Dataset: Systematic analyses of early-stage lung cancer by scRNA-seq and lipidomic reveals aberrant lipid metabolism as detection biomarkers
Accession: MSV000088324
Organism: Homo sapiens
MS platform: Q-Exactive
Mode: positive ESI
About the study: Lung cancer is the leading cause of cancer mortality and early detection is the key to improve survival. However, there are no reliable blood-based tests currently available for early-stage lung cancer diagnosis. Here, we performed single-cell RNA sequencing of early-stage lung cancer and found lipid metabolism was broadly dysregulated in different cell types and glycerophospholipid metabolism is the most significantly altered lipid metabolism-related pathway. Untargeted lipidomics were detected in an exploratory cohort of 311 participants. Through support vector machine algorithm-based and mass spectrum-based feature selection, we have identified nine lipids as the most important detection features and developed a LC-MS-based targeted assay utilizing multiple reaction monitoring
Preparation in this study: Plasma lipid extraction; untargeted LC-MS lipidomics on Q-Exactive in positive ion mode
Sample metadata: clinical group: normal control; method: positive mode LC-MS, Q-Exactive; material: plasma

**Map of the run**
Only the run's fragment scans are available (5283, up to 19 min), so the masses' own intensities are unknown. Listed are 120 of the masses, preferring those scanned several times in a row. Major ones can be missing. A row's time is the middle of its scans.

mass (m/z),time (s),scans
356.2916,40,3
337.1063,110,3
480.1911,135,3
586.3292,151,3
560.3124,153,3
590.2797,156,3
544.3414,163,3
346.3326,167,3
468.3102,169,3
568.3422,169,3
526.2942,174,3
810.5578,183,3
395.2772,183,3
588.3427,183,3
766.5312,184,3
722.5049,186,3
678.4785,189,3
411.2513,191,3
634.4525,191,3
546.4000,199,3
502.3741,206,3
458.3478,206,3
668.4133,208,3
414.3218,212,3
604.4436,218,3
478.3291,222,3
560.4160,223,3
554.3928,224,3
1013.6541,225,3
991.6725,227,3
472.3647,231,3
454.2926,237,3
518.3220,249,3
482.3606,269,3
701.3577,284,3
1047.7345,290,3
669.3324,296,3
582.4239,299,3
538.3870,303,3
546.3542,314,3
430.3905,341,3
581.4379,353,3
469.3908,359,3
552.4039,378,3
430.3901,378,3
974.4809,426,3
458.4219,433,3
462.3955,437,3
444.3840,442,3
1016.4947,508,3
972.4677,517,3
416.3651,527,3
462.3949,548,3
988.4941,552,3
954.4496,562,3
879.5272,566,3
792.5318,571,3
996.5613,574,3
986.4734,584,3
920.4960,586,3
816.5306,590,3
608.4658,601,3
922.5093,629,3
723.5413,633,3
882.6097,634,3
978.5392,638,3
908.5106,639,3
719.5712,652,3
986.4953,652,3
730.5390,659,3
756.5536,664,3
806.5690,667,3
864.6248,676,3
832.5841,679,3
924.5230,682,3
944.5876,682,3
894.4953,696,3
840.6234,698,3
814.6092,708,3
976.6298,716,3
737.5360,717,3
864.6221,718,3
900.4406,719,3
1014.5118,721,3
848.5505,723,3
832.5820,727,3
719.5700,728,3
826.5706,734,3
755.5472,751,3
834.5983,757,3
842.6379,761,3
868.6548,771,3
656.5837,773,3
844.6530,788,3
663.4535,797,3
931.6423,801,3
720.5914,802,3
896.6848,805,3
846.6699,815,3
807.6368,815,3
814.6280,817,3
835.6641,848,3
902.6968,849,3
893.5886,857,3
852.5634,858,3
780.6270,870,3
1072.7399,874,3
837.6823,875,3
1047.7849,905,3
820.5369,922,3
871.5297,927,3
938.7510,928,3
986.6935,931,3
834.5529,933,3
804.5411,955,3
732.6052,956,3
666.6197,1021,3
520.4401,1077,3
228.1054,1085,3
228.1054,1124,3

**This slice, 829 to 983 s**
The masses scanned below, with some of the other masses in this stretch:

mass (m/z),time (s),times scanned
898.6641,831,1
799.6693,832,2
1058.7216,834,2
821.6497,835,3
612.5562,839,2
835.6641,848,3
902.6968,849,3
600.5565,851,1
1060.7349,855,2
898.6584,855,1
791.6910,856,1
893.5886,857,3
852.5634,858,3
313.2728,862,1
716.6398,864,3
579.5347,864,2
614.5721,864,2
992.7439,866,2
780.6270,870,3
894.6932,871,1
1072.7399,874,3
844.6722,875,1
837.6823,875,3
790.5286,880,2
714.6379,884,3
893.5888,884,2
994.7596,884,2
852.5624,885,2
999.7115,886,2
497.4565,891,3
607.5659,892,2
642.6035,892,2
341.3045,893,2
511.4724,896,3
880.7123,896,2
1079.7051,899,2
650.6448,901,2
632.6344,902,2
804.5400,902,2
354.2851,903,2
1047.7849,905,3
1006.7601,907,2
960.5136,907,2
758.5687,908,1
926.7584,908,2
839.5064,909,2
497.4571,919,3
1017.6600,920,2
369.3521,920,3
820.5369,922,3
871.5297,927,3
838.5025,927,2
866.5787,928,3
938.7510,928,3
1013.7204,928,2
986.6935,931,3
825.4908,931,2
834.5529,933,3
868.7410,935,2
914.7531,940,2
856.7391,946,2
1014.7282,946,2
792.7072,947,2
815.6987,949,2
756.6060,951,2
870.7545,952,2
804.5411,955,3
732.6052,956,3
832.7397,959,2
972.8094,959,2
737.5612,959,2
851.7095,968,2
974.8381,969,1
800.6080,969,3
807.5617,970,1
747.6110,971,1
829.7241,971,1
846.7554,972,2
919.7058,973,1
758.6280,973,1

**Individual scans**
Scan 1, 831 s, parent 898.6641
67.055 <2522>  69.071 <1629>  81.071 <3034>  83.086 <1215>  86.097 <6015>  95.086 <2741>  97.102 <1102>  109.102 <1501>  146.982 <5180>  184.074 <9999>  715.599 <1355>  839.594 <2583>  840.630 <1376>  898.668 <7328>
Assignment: The ion is C52H94NNaO7P+. Estimated probability 0.93. Likely class: Glycerophospholipids. This ion alone may not settle the call.
Fragment ions: 67.055: C5H7+ | 69.071: C5H9+ | 81.071: C6H9+ | 83.086: C6H11+ | 86.097: C5H12N+ | 95.086: C7H11+ | 97.102: C7H13+ | 109.102: C8H13+ | 146.982: C2H5NaO4P+ | 839.594: C49H85NaO7P+ loss of C3H9N | 898.668: C52H94NNaO7P+ precursor

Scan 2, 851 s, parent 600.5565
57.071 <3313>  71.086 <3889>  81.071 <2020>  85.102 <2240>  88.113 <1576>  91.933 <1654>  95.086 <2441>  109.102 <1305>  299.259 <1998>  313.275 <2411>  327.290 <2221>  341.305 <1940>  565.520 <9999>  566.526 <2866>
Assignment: The ion is C36H74NO5+. Estimated probability 1.00.
Fragment ions: 57.071: C4H9+ | 71.086: C5H11+ | 81.071: C6H9+ | 85.102: C6H13+ | 95.086: C7H11+ | 109.102: C8H13+ | 299.259: C18H35O3+ | 313.275: C19H37O3+ | 327.290: C20H39O3+ | 341.305: C21H41O3+ | 565.520: C36H69O4+ loss of H2O + NH3

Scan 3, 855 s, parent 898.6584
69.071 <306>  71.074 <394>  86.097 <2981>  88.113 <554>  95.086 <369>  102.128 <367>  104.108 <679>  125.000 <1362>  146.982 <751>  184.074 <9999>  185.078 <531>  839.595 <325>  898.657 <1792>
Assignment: By mass alone: 104.108 C5H14NO+, 88.113 C5H14N+, 86.097 C5H12N+.

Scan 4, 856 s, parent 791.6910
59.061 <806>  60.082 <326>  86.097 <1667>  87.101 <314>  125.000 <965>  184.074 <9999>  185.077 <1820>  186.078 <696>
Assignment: By mass alone: 86.097 C5H12N+, 59.061 C2H7N2+.

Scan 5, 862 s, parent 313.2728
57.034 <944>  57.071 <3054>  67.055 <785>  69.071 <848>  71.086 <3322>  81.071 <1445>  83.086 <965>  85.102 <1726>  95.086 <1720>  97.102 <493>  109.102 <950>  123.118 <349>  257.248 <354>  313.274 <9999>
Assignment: Tentative composition C19H37O3+. May be an in-source fragment. Estimated probability 0.87.
Fragment ions: 57.034: C3H5O+ | 57.071: C4H9+ | 67.055: C5H7+ | 69.071: C5H9+ | 71.086: C5H11+ | 81.071: C6H9+ | 83.086: C6H11+ | 85.102: C6H13+ | 95.086: C7H11+ | 97.102: C7H13+ | 109.102: C8H13+ | 123.118: C9H15+ | 257.248: C16H33O2+ loss of C3H4O | 313.274: C19H37O3+ precursor

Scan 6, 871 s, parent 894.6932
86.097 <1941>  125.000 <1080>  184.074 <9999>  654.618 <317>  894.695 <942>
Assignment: phosphatidylcholine; PC 44:4; C52H96NO8P; [M+H]+.
Fragment ions: 86.097: C5H12N+ | 125.000: C2H6O4P+ | 894.695: C52H97NO8P+ precursor

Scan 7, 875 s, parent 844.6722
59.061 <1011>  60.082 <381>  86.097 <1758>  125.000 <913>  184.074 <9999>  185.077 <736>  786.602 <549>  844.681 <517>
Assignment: Likely formula C48H94NO8P ([M+H]+, ion C48H95NO8P+). Estimated probability 0.96.
Fragment ions: 86.097: C5H12N+ | 125.000: C2H6O4P+ | 786.602: C44H85NO8P+ loss of C4H10 | 844.681: C48H95NO8P+ precursor

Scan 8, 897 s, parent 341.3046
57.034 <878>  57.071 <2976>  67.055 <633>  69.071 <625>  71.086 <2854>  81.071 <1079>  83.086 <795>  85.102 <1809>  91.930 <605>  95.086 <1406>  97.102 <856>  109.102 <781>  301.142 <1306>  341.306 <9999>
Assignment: The ion is C21H41O3+. Estimated probability 1.00. Likely class: Glycerolipids. May be an in-source fragment.
Fragment ions: 57.034: C3H5O+ | 57.071: C4H9+ | 67.055: C5H7+ | 69.071: C5H9+ | 71.086: C5H11+ | 81.071: C6H9+ | 83.086: C6H11+ | 85.102: C6H13+ | 95.086: C7H11+ | 97.102: C7H13+ | 109.102: C8H13+ | 341.306: C21H41O3+ precursor

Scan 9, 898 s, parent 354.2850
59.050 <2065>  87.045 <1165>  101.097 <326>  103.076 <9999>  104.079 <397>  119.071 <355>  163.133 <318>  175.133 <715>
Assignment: Likely formula C17H36O6 ([M+NH4]+, ion C17H40NO6+). Estimated probability 0.95. Likely class: Organooxygen compounds.
Fragment ions: 59.050: C3H7O+ | 87.045: C4H7O2+ | 103.076: C5H11O2+ | 175.133: C9H19O3+
Structure candidates for C17H36O6 [M+NH4]+, most likely first: CCCCOCCOCCOCOCCOCCOCCCC 0.42 | something else 0.58

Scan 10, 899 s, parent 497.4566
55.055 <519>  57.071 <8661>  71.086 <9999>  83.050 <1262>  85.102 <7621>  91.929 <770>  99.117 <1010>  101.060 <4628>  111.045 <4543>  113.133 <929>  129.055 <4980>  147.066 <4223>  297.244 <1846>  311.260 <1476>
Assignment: The ion is C31H61O4+. Estimated probability 0.99. Likely class: Fatty Acyls.
Fragment ions: 55.055: C4H7+ | 57.071: C4H9+ | 71.086: C5H11+ | 83.050: C5H7O+ | 85.102: C6H13+ | 99.117: C7H15+ | 101.060: C5H9O2+ | 111.045: C6H7O2+ | 113.133: C8H17+ | 129.055: C6H9O3+ | 147.066: C6H11O4+ | 297.244: C18H33O3+ | 311.260: C19H35O3+

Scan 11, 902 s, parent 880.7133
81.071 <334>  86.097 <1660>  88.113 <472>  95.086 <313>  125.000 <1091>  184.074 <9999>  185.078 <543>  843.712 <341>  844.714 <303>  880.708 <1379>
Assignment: [M+H]+ of PC O-44:4, C52H98NO7P (rule-based lipid annotation).
Fragment ions: 86.097: C5H12N+ | 88.113: C5H14N+ | 125.000: C2H6O4P+

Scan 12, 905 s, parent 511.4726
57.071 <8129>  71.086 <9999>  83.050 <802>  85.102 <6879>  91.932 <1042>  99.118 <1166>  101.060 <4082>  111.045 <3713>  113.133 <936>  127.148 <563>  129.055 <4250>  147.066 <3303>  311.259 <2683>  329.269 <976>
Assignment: The ion is C32H63O4+. Estimated probability 0.99. Likely class: Fatty Acyls.
Fragment ions: 57.071: C4H9+ | 71.086: C5H11+ | 83.050: C5H7O+ | 85.102: C6H13+ | 99.118: C7H15+ | 101.060: C5H9O2+ | 111.045: C6H7O2+ | 113.133: C8H17+ | 127.148: C9H19+ | 129.055: C6H9O3+ | 147.066: C6H11O4+ | 311.259: C19H35O3+ | 329.269: C19H37O4+

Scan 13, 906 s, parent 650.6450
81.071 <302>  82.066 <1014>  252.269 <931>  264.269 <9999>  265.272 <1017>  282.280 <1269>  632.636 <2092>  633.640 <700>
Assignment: [M+H]+ of Cer 18:1;O2/24:0, C42H83NO3 (rule-based lipid annotation).
Fragment ions: 82.066: C5H8N+ | 252.269: C17H34N+ | 264.269: C18H34N+ | 282.280: C18H36NO+ | 632.636: C42H82NO2+ loss of H2O

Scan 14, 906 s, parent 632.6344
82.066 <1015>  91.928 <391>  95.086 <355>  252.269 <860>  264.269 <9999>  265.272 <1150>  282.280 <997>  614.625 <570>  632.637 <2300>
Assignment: Elutes with scan 13, and together they fit one molecule, C42H83NO3, as [M+H]+ there and [M+H-H2O]+ here. So this ion is probably C42H82NO2+.
Fragment ions: 82.066: C5H8N+ | 252.269: C17H34N+ | 264.269: C18H34N+ | 282.280: C18H36NO+ | 614.625: C42H80NO+ loss of H2O | 632.637: C42H82NO2+ precursor

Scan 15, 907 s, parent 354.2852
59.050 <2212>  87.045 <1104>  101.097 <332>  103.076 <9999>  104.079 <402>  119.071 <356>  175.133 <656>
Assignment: Likely formula C17H36O6 ([M+NH4]+, ion C17H40NO6+). Estimated probability 0.95.
Fragment ions: 59.050: C3H7O+ | 87.045: C4H7O2+ | 103.076: C5H11O2+ | 175.133: C9H19O3+
Structure candidates for C17H36O6 [M+NH4]+, most likely first: CCCCOCCOCCOCOCCOCCOCCCC 0.42 | something else 0.58

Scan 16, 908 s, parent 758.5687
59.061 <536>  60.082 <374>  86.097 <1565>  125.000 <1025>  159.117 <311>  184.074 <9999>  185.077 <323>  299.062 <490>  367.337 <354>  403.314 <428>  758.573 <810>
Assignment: Lipid: PC 34:2 (C42H80NO8P, [M+H]+).
Fragment ions: 86.097: C5H12N+ | 125.000: C2H6O4P+ | 758.573: C42H81NO8P+ precursor

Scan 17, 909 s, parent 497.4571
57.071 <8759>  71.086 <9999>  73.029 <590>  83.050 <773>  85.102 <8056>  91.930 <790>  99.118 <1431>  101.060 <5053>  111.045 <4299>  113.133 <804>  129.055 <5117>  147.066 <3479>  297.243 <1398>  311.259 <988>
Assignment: The ion is C31H61O4+. Estimated probability 0.98. Likely class: Fatty Acyls.
Fragment ions: 57.071: C4H9+ | 71.086: C5H11+ | 73.029: C3H5O2+ | 83.050: C5H7O+ | 85.102: C6H13+ | 99.118: C7H15+ | 101.060: C5H9O2+ | 111.045: C6H7O2+ | 113.133: C8H17+ | 129.055: C6H9O3+ | 147.066: C6H11O4+ | 297.243: C18H33O3+ | 311.259: C19H35O3+

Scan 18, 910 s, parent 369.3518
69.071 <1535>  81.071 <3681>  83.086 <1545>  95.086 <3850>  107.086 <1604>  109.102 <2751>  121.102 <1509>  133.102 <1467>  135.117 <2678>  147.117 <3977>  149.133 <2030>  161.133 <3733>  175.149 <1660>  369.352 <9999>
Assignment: The ion is C27H45+. Estimated probability 1.00. Likely class: Steroids and steroid derivatives.
Fragment ions: 69.071: C5H9+ | 81.071: C6H9+ | 83.086: C6H11+ | 95.086: C7H11+ | 107.086: C8H11+ | 109.102: C8H13+ | 121.102: C9H13+ | 133.102: C10H13+ | 135.117: C10H15+ | 147.117: C11H15+ | 149.133: C11H17+ | 161.133: C12H17+ | 175.149: C13H19+ | 369.352: C27H45+ precursor

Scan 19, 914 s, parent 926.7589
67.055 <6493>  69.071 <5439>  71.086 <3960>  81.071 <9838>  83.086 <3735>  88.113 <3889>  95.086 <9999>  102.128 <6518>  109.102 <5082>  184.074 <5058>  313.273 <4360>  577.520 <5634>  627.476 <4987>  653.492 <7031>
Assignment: phosphatidylcholine; PC 46:2; C54H104NO8P; [M+H]+.
Fragment ions: 67.055: C5H7+ | 69.071: C5H9+ | 71.086: C5H11+ | 81.071: C6H9+ | 83.086: C6H11+ | 88.113: C5H14N+ | 95.086: C7H11+ | 102.128: C6H16N+ | 109.102: C8H13+ | 313.273: C19H37O3+ | 577.520: C37H69O4+ | 627.476: C36H68O6P+ | 653.492: C38H70O6P+

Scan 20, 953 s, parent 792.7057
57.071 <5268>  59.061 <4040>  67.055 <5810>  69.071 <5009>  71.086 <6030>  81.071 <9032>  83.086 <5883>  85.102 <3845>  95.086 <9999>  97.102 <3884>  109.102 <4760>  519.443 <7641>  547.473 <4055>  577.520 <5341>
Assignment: The ion is C49H94NO6+. Estimated probability 0.99. Likely class: Glycerolipids.
Fragment ions: 57.071: C4H9+ | 67.055: C5H7+ | 69.071: C5H9+ | 71.086: C5H11+ | 81.071: C6H9+ | 83.086: C6H11+ | 85.102: C6H13+ | 95.086: C7H11+ | 97.102: C7H13+ | 109.102: C8H13+ | 519.443: C33H59O4+ | 547.473: C35H63O4+ | 577.520: C37H69O4+

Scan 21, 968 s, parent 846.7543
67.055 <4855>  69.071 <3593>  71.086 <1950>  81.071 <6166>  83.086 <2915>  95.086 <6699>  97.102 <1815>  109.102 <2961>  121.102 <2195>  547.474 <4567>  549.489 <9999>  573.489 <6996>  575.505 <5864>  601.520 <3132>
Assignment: Level 3: TG 50:3 | C53H96O6 | [M+NH4]+.
Fragment ions: 67.055: C5H7+ | 69.071: C5H9+ | 71.086: C5H11+ | 81.071: C6H9+ | 83.086: C6H11+ | 95.086: C7H11+ | 97.102: C7H13+ | 109.102: C8H13+ | 121.102: C9H13+ | 547.474: C35H63O4+ | 549.489: C35H65O4+ | 573.489: C37H65O4+ | 575.505: C37H67O4+ | 601.520: C39H69O4+

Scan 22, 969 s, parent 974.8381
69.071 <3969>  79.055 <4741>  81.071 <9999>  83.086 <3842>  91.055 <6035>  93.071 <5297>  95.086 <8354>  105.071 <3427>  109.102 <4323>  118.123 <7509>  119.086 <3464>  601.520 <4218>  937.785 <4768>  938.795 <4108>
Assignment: By mass alone: 119.086 C9H11+, 118.123 C6H16NO+, 109.102 C8H13+, 105.071 C8H9+, 95.086 C7H11+, 93.071 C7H9+, 91.055 C7H7+, 83.086 C6H11+, 81.071 C6H9+, 79.055 C6H7+, 69.071 C5H9+. Commonly read as 91.055 (benzyl or tropylium), though other structures fit.

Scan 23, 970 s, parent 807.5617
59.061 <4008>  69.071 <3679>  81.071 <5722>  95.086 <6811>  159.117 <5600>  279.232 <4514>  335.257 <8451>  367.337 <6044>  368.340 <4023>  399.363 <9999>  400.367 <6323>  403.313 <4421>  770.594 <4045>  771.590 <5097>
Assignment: Mass differences fit HCl to 771.590. By mass alone: 95.086 C7H11+, 81.071 C6H9+, 69.071 C5H9+, 59.061 C2H7N2+.

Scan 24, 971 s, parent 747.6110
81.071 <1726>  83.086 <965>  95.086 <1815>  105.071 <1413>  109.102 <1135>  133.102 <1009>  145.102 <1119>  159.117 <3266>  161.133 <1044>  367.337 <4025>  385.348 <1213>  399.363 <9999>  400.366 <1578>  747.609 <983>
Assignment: By mass alone: 133.102 C10H13+, 109.102 C8H13+, 105.071 C8H9+, 95.086 C7H11+, 83.086 C6H11+, 81.071 C6H9+. Formula candidates: C46H83O7+, score 0.29; C41H83N2O9+, score 0.15; C53H79O2+, score 0.14.

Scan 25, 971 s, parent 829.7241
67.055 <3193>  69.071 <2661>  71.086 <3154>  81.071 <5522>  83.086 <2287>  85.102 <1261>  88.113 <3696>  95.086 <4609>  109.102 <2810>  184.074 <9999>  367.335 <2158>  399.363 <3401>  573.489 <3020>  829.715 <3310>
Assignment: Elutes with scan 21, and the two masses fit one molecule, C53H96O6, as [M+NH4]+ there and [M+H]+ here. Without that clue: By mass alone: 109.102 C8H13+, 95.086 C7H11+, 88.113 C5H14N+, 85.102 C6H13+, 83.086 C6H11+, 81.071 C6H9+, 71.086 C5H11+, 69.071 C5H9+, 67.055 C5H7+.

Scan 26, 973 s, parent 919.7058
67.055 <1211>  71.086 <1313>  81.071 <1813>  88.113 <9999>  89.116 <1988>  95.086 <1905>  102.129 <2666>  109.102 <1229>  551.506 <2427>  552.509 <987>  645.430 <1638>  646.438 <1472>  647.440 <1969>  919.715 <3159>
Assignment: By mass alone: 109.102 C8H13+, 102.129 C6H16N+, 95.086 C7H11+, 88.113 C5H14N+, 81.071 C6H9+, 71.086 C5H11+, 67.055 C5H7+.

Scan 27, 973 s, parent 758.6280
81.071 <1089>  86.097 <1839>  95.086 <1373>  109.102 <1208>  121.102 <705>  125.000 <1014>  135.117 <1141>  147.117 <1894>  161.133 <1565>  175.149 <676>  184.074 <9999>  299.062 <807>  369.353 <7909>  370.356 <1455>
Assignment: By mass alone: 121.102 C9H13+, 109.102 C8H13+, 95.086 C7H11+, 86.097 C5H12N+, 81.071 C6H9+.

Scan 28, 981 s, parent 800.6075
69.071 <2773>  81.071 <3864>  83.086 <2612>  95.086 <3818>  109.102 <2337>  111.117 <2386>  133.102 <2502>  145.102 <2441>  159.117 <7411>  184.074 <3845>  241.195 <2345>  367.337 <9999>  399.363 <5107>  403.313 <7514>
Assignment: By mass alone: 111.117 C8H15+, 109.102 C8H13+, 95.086 C7H11+, 83.086 C6H11+, 81.071 C6H9+, 69.071 C5H9+.

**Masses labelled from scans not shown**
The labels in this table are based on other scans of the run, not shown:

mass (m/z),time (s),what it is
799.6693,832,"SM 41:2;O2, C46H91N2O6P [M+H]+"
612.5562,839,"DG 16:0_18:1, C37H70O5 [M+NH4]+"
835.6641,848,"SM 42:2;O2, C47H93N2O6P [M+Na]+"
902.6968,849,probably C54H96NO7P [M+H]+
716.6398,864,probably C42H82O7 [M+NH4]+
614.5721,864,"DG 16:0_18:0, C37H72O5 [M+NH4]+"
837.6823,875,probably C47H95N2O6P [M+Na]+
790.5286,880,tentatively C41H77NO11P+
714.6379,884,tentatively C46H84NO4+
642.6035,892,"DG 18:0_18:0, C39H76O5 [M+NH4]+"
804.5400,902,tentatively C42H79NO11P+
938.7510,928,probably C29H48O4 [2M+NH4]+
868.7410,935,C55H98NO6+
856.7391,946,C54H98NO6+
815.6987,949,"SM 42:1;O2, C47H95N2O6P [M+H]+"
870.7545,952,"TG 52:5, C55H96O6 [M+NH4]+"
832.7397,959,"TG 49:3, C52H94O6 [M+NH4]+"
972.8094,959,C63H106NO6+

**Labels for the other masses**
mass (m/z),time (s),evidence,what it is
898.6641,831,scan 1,probably C52H94NNaO7P+
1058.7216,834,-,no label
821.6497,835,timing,probably [M+Na]+ of the molecule that gives 799.6693 (SM 41:2;O2)
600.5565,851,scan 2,C36H74NO5+
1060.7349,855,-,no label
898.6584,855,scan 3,no label
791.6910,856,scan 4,no label
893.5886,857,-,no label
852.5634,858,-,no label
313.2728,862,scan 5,tentatively C19H37O3+
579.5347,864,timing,probably [M+H-H2O]+ of the molecule that gives 614.5721 (DG 16:0_18:0)
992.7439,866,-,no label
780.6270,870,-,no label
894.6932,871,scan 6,"PC 44:4, C52H96NO8P [M+H]+"
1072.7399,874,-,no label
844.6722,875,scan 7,probably C48H94NO8P [M+H]+
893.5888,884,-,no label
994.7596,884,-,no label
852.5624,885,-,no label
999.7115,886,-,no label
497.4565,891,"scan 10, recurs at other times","C31H61O4+ (perhaps background, or a peak's tail)"
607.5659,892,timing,probably [M+H-H2O]+ of the molecule that gives 642.6035 (DG 18:0_18:0)
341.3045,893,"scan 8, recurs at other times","C21H41O3+ (perhaps background, or a peak's tail)"
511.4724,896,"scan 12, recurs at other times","C32H63O4+ (perhaps background, or a peak's tail)"
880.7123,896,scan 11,"PC O-44:4, C52H98NO7P [M+H]+"
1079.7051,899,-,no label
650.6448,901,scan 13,"Cer 18:1;O2/24:0, C42H83NO3 [M+H]+"
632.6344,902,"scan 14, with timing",probably [M+H-H2O]+ of the molecule that gives 650.6448 (Cer 18:1;O2/24:0)
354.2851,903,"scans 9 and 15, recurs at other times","probably C17H36O6 [M+NH4]+ (perhaps background, or a peak's tail)"
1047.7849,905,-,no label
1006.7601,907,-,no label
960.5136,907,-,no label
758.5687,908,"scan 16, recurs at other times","PC 34:2, C42H80NO8P [M+H]+ (perhaps background, or a peak's tail)"
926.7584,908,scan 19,"PC 46:2, C54H104NO8P [M+H]+"
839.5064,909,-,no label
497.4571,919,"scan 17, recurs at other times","C31H61O4+ (perhaps background, or a peak's tail)"
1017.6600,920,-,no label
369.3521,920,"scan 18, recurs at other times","C27H45+ (perhaps background, or a peak's tail)"
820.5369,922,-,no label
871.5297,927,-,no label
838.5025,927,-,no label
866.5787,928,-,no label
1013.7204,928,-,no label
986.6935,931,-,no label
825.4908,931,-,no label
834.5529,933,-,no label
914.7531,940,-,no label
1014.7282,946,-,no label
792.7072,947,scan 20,C49H94NO6+
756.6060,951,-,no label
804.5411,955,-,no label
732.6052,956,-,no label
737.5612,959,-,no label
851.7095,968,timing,probably [M+Na]+ of the molecule that gives 846.7554 (TG 50:3)
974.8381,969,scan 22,no label
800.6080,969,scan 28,no label
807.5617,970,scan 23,no label
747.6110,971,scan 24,no label
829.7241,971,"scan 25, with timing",probably [M+H]+ of the molecule that gives 846.7554 (TG 50:3)
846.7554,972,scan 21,"TG 50:3, C53H96O6 [M+NH4]+"
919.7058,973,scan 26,no label
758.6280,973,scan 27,no label

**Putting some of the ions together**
- At 832 s, 2 masses probably come from one molecule, SM 41:2;O2 (C46H91N2O6P): 799.6693 [M+H]+ and 821.6497 [M+Na]+.
- At 864 s, 2 masses probably come from one molecule, DG 16:0_18:0 (C37H72O5): 614.5721 [M+NH4]+ and 579.5347 [M+H-H2O]+.
- At 892 s, 2 masses probably come from one molecule, DG 18:0_18:0 (C39H76O5): 642.6035 [M+NH4]+ and 607.5659 [M+H-H2O]+.
- At 901 s, 2 masses probably come from one molecule, Cer 18:1;O2/24:0 (C42H83NO3): 650.6448 [M+H]+ and 632.6344 [M+H-H2O]+.
- At 972 s, 3 masses probably come from one molecule, TG 50:3 (C53H96O6): 846.7554 [M+NH4]+, 829.7241 [M+H]+ and 851.7095 [M+Na]+.